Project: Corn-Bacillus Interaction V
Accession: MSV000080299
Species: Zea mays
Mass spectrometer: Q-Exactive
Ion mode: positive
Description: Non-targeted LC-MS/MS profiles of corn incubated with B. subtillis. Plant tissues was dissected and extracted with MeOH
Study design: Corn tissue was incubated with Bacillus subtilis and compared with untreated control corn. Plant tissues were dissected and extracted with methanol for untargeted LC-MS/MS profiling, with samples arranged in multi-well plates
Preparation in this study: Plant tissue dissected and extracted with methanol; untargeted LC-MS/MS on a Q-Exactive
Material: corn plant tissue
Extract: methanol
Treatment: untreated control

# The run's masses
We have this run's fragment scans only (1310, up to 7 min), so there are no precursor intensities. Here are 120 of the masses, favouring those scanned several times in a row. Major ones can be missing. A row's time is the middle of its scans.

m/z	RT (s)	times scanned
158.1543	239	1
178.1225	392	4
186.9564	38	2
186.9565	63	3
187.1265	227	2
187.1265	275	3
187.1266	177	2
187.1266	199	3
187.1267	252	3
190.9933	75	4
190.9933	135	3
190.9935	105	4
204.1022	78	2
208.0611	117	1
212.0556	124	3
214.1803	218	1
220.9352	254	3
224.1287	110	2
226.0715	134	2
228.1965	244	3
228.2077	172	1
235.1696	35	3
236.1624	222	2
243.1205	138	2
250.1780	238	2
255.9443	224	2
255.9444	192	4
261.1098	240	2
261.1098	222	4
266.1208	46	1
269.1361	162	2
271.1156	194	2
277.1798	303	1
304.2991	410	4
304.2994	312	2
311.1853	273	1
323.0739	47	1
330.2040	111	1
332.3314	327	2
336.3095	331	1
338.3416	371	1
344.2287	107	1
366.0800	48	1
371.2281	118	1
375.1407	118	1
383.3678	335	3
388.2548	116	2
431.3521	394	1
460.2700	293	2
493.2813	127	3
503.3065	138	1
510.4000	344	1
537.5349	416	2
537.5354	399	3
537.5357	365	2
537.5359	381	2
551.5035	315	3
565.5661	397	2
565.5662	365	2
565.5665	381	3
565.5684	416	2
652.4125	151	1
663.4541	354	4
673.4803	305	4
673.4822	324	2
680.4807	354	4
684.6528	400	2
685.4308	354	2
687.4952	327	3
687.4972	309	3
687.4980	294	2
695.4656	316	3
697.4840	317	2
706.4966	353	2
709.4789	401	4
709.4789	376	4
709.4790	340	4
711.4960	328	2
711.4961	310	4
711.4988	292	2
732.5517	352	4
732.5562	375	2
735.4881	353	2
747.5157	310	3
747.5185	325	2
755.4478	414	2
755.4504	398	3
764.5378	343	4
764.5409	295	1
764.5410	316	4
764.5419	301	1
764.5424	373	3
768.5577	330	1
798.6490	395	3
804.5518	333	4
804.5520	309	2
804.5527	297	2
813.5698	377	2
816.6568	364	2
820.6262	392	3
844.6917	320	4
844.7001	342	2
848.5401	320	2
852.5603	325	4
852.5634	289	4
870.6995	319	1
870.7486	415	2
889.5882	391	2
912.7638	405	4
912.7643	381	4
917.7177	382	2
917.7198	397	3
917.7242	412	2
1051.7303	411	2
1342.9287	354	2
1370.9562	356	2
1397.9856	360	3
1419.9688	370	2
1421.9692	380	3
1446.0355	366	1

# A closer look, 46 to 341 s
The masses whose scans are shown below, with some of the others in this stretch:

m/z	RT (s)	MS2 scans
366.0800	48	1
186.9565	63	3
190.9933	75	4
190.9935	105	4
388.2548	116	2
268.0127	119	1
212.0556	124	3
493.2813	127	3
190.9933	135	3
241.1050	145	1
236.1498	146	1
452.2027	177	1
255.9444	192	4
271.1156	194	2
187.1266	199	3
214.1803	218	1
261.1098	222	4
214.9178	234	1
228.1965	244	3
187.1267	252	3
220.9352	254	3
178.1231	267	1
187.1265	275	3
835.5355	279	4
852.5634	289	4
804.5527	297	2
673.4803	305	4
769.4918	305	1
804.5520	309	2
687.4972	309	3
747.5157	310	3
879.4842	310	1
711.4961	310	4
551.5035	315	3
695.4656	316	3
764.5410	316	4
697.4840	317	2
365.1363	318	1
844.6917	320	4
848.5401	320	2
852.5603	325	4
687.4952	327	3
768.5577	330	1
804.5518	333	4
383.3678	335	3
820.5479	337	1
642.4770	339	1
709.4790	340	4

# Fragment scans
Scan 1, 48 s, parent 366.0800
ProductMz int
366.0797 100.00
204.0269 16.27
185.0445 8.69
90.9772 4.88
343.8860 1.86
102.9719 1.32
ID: Best ion formula, uncertain: C14H17NNaO9+. Estimated probability 0.53.
Possible structures for C14H17NO9 [M+Na]+ (probability):
DIBOA + O-Hex, O=C1C(OC2OC(CO)C(O)C(O)C2O)Oc2ccccc2N1O: 16%
other: 84%
Peaks:
185.0445: C8H9O5+ (C6H8NNaO4 lost)
204.0269: C8H7NNaO4+ (C6H10O5 lost)
366.0797: C14H17NNaO9+ (precursor)

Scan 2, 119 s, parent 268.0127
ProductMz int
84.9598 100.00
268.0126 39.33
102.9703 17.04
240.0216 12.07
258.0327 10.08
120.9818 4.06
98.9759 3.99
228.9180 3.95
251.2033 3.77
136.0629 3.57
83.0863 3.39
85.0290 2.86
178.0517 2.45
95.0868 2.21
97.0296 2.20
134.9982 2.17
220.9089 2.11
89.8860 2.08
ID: Reads as inorganic or metal-containing ion. This scan alone may not settle the call. Estimated probability 0.78.

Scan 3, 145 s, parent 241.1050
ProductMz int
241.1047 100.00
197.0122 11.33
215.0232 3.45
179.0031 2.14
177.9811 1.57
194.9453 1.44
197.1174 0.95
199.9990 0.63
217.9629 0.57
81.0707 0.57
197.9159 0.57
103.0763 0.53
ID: Best ion formula, uncertain: C10H18NaO5+. This ion alone may not settle the call.

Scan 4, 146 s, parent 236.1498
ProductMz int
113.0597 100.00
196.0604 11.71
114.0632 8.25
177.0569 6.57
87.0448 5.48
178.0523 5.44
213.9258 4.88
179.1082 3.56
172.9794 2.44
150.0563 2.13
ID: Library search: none. Ranked ion formulas (unconfirmed): C10H22NO5+ 0.17. By mass alone: 87.0448 C4H7O2+.

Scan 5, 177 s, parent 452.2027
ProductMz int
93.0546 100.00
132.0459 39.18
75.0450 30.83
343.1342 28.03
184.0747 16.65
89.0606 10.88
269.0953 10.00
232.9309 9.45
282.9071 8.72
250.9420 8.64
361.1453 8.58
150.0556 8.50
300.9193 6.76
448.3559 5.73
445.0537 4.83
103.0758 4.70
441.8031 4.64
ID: Ion C21H30N3O8+, likely [M+NH4]+ of C21H26N2O8; structure open. Estimated probability 0.70.
Possible structures for C21H26N2O8 [M+NH4]+ (probability):
O=C(Nc1ccc(Cc2ccc(NC(=O)OCC(O)CO)cc2)cc1)OCC(O)CO (in silico): 19%
other: 81%
Peaks:
75.0450: C3H7O2+
89.0606: C4H9O2+
93.0546: C3H9O3+
103.0758: C5H11O2+
150.0556: C8H8NO2+

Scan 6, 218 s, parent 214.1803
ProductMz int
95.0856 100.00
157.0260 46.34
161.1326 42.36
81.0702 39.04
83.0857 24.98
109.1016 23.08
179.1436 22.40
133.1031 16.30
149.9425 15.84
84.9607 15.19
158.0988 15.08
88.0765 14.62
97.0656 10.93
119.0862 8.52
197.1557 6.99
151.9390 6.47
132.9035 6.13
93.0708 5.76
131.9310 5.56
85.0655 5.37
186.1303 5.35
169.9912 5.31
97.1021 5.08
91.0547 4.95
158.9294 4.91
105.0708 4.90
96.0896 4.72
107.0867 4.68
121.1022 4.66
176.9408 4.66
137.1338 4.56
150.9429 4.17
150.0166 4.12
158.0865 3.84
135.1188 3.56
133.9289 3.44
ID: Ion C12H24NO2+, likely [M+NH4]+ of C12H20O2; structure open. Estimated probability 0.89.
Peaks:
81.0702: C6H9+ (C6H15NO2 lost)
83.0857: C6H11+ (C6H13NO2 lost)
85.0655: C5H9O+ (C7H15NO lost)
91.0547: C7H7+
93.0708: C7H9+
95.0856: C7H11+ (C5H13NO2 lost)
97.0656: C6H9O+ (C6H15NO lost)
97.1021: C7H13+ (C5H11NO2 lost)
105.0708: C8H9+
109.1016: C8H13+ (C4H11NO2 lost)
119.0862: C9H11+
121.1022: C9H13+
161.1326: C12H17+ (2 H2O + NH3 lost)
179.1436: C12H19O+ (H2O + NH3 lost)

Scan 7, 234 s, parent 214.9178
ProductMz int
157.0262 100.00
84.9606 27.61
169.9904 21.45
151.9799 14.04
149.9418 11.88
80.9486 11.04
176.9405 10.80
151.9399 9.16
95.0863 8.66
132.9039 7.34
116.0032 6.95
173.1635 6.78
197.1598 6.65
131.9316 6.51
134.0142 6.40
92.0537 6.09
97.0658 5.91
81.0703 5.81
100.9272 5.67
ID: Reads as inorganic or metal-containing ion. Estimated probability 0.80.

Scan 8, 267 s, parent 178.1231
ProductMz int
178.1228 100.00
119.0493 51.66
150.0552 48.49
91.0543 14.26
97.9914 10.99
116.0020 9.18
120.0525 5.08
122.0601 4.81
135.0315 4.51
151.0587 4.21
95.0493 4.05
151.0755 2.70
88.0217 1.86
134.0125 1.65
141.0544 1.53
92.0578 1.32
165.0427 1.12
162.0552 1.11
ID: The ion is C11H16NO+.

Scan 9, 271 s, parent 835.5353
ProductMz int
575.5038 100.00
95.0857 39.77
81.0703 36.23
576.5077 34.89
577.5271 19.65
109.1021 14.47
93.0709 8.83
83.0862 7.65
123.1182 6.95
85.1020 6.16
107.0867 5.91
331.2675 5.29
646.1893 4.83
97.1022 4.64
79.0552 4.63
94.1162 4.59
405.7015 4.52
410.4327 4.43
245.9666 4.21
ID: Ion C43H80O13P+, likely [M+H]+ of C43H79O13P; structure open. This scan alone may not settle the call. Estimated probability 0.90.
Peaks:
79.0552: C6H7+
81.0703: C6H9+
83.0862: C6H11+
85.1020: C6H13+
93.0709: C7H9+
95.0857: C7H11+
97.1022: C7H13+
109.1021: C8H13+
575.5038: C37H67O4+

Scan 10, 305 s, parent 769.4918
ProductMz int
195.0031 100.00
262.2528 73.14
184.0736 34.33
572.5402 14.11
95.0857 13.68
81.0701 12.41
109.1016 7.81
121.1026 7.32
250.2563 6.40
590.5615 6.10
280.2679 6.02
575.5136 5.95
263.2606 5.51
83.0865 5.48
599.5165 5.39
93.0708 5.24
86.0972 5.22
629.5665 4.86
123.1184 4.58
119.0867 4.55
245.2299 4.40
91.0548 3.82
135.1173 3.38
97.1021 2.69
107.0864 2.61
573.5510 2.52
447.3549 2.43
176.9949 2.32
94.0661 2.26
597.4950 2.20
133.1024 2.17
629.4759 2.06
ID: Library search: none. Formula: undetermined. By mass alone: 109.1016 C8H13+, 95.0857 C7H11+, 86.0972 C5H12N+, 81.0701 C6H9+.

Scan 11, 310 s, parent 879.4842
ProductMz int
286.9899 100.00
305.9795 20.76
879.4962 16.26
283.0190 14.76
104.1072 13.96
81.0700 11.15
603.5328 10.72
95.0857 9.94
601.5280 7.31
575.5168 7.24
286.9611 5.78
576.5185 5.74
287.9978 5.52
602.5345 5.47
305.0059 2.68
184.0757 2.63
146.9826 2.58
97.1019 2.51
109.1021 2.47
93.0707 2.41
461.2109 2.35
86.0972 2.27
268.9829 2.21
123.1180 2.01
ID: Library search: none. Formula: undetermined. By mass alone: 104.1072 C5H14NO+, 95.0857 C7H11+, 81.0700 C6H9+.

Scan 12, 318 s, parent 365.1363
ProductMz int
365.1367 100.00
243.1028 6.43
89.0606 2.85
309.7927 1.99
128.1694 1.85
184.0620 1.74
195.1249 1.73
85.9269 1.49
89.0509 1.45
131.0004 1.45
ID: The ion is C20H22NaO5+. This ion alone may not settle the call.

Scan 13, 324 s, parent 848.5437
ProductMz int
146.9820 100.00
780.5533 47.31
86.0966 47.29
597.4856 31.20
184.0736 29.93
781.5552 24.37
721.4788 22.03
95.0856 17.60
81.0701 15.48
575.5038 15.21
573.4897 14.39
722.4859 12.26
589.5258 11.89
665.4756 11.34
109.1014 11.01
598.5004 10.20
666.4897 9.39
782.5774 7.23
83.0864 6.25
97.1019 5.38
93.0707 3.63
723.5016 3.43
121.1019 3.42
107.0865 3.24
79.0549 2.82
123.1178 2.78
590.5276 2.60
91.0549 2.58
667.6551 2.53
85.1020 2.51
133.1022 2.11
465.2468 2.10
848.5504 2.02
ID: Best ion formula, uncertain: C45H80NNaO10P+. This ion alone may not settle the call. Estimated probability 0.84.
Peaks:
81.0701: C6H9+
83.0864: C6H11+
86.0966: C5H12N+
95.0856: C7H11+
97.1019: C7H13+
109.1014: C8H13+
146.9820: C2H5NaO4P+
573.4897: C37H65O4+
848.5504: C45H80NNaO10P+ (precursor)

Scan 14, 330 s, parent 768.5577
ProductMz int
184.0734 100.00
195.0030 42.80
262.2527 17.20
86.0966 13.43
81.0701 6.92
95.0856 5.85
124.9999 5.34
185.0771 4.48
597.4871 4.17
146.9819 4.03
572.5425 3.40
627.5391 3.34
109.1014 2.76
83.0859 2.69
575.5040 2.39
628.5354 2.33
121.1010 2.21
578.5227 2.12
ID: Best ion formula, uncertain: C43H79NO8P+.
Peaks:
81.0701: C6H9+
86.0966: C5H12N+
95.0856: C7H11+
124.9999: C2H6O4P+
184.0734: C5H15NO4P+
262.2527: C18H32N+

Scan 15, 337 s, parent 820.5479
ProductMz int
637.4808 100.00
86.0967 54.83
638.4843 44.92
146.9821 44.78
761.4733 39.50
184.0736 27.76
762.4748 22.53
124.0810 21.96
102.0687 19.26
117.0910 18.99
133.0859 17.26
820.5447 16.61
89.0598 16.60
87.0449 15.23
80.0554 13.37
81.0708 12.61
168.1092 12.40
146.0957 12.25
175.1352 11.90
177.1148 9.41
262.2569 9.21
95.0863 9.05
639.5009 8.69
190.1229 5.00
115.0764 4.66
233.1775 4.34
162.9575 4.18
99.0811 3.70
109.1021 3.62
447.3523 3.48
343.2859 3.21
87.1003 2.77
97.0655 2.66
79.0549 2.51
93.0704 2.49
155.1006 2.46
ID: Best ion formula, uncertain: C44H80NNaO9P+. Estimated probability 0.76.
Peaks:
81.0708: C6H9+
86.0967: C5H12N+
87.0449: C4H7O2+
95.0863: C7H11+
115.0764: C6H11O2+
117.0910: C6H13O2+
146.0957: C10H12N+
146.9821: C2H5NaO4P+
175.1352: C12H17N+•
190.1229: C12H16NO+
761.4733: C41H71NaO9P+ (C3H9N lost)
820.5447: C44H80NNaO9P+ (precursor)

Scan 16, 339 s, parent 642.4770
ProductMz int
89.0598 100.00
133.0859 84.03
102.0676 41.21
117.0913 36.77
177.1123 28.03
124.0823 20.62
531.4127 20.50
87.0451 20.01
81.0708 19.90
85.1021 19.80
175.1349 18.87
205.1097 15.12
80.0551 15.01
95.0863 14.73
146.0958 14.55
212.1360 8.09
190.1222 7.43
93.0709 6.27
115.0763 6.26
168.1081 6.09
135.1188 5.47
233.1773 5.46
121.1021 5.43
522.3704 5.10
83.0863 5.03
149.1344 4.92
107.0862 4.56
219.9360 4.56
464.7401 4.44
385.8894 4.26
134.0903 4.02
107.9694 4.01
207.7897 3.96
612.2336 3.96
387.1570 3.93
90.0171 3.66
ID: Best ion formula, uncertain: C32H68NO11+. Estimated probability 0.83.
Peaks:
81.0708: C6H9+
83.0863: C6H11+
85.1021: C6H13+
89.0598: C4H9O2+
95.0863: C7H11+
107.0862: C8H11+
115.0763: C6H11O2+
117.0913: C6H13O2+
121.1021: C9H13+
133.0859: C6H13O3+
175.1349: C12H17N+•
177.1123: C8H17O4+
190.1222: C12H16NO+
205.1097: C12H15NO2+•

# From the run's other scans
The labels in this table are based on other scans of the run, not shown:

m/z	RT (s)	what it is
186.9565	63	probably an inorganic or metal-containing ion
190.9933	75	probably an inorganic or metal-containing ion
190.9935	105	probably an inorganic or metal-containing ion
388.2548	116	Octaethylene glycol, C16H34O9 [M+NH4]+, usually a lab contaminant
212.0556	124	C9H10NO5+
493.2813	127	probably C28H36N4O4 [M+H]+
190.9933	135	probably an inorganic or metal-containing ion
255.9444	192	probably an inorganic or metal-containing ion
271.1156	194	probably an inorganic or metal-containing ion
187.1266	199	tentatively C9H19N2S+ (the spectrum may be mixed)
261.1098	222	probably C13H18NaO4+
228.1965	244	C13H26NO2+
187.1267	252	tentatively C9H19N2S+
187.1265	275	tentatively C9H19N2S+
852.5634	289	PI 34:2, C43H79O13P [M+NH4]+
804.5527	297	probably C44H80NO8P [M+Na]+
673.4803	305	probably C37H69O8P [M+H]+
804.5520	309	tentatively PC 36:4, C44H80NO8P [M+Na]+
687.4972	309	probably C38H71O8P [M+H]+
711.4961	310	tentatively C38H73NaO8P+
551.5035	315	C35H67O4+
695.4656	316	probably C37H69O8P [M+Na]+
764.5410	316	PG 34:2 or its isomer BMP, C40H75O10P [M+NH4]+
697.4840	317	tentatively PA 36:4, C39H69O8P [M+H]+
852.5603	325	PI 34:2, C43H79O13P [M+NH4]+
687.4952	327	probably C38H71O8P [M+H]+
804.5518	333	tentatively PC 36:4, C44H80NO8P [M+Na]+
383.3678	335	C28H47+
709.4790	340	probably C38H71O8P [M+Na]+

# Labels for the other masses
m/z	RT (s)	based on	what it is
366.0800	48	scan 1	tentatively C14H17NNaO9+
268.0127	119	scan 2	probably an inorganic or metal-containing ion
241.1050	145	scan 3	tentatively C10H18NaO5+
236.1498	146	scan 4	unassigned
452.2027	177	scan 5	probably C21H26N2O8 [M+NH4]+
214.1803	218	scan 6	probably C12H20O2 [M+NH4]+
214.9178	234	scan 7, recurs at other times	probably an inorganic or metal-containing ion (perhaps background, or a peak's tail)
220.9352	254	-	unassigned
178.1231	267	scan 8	probably C11H16NO+
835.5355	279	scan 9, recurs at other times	probably C43H79O13P [M+H]+ (perhaps background, or a peak's tail)
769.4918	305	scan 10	unassigned
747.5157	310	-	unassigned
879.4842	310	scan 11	unassigned
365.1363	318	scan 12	probably C20H22NaO5+
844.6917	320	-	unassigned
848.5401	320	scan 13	tentatively C45H80NNaO10P+
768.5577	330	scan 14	tentatively C43H79NO8P+
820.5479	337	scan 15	tentatively C44H80NNaO9P+
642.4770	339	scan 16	tentatively C32H68NO11+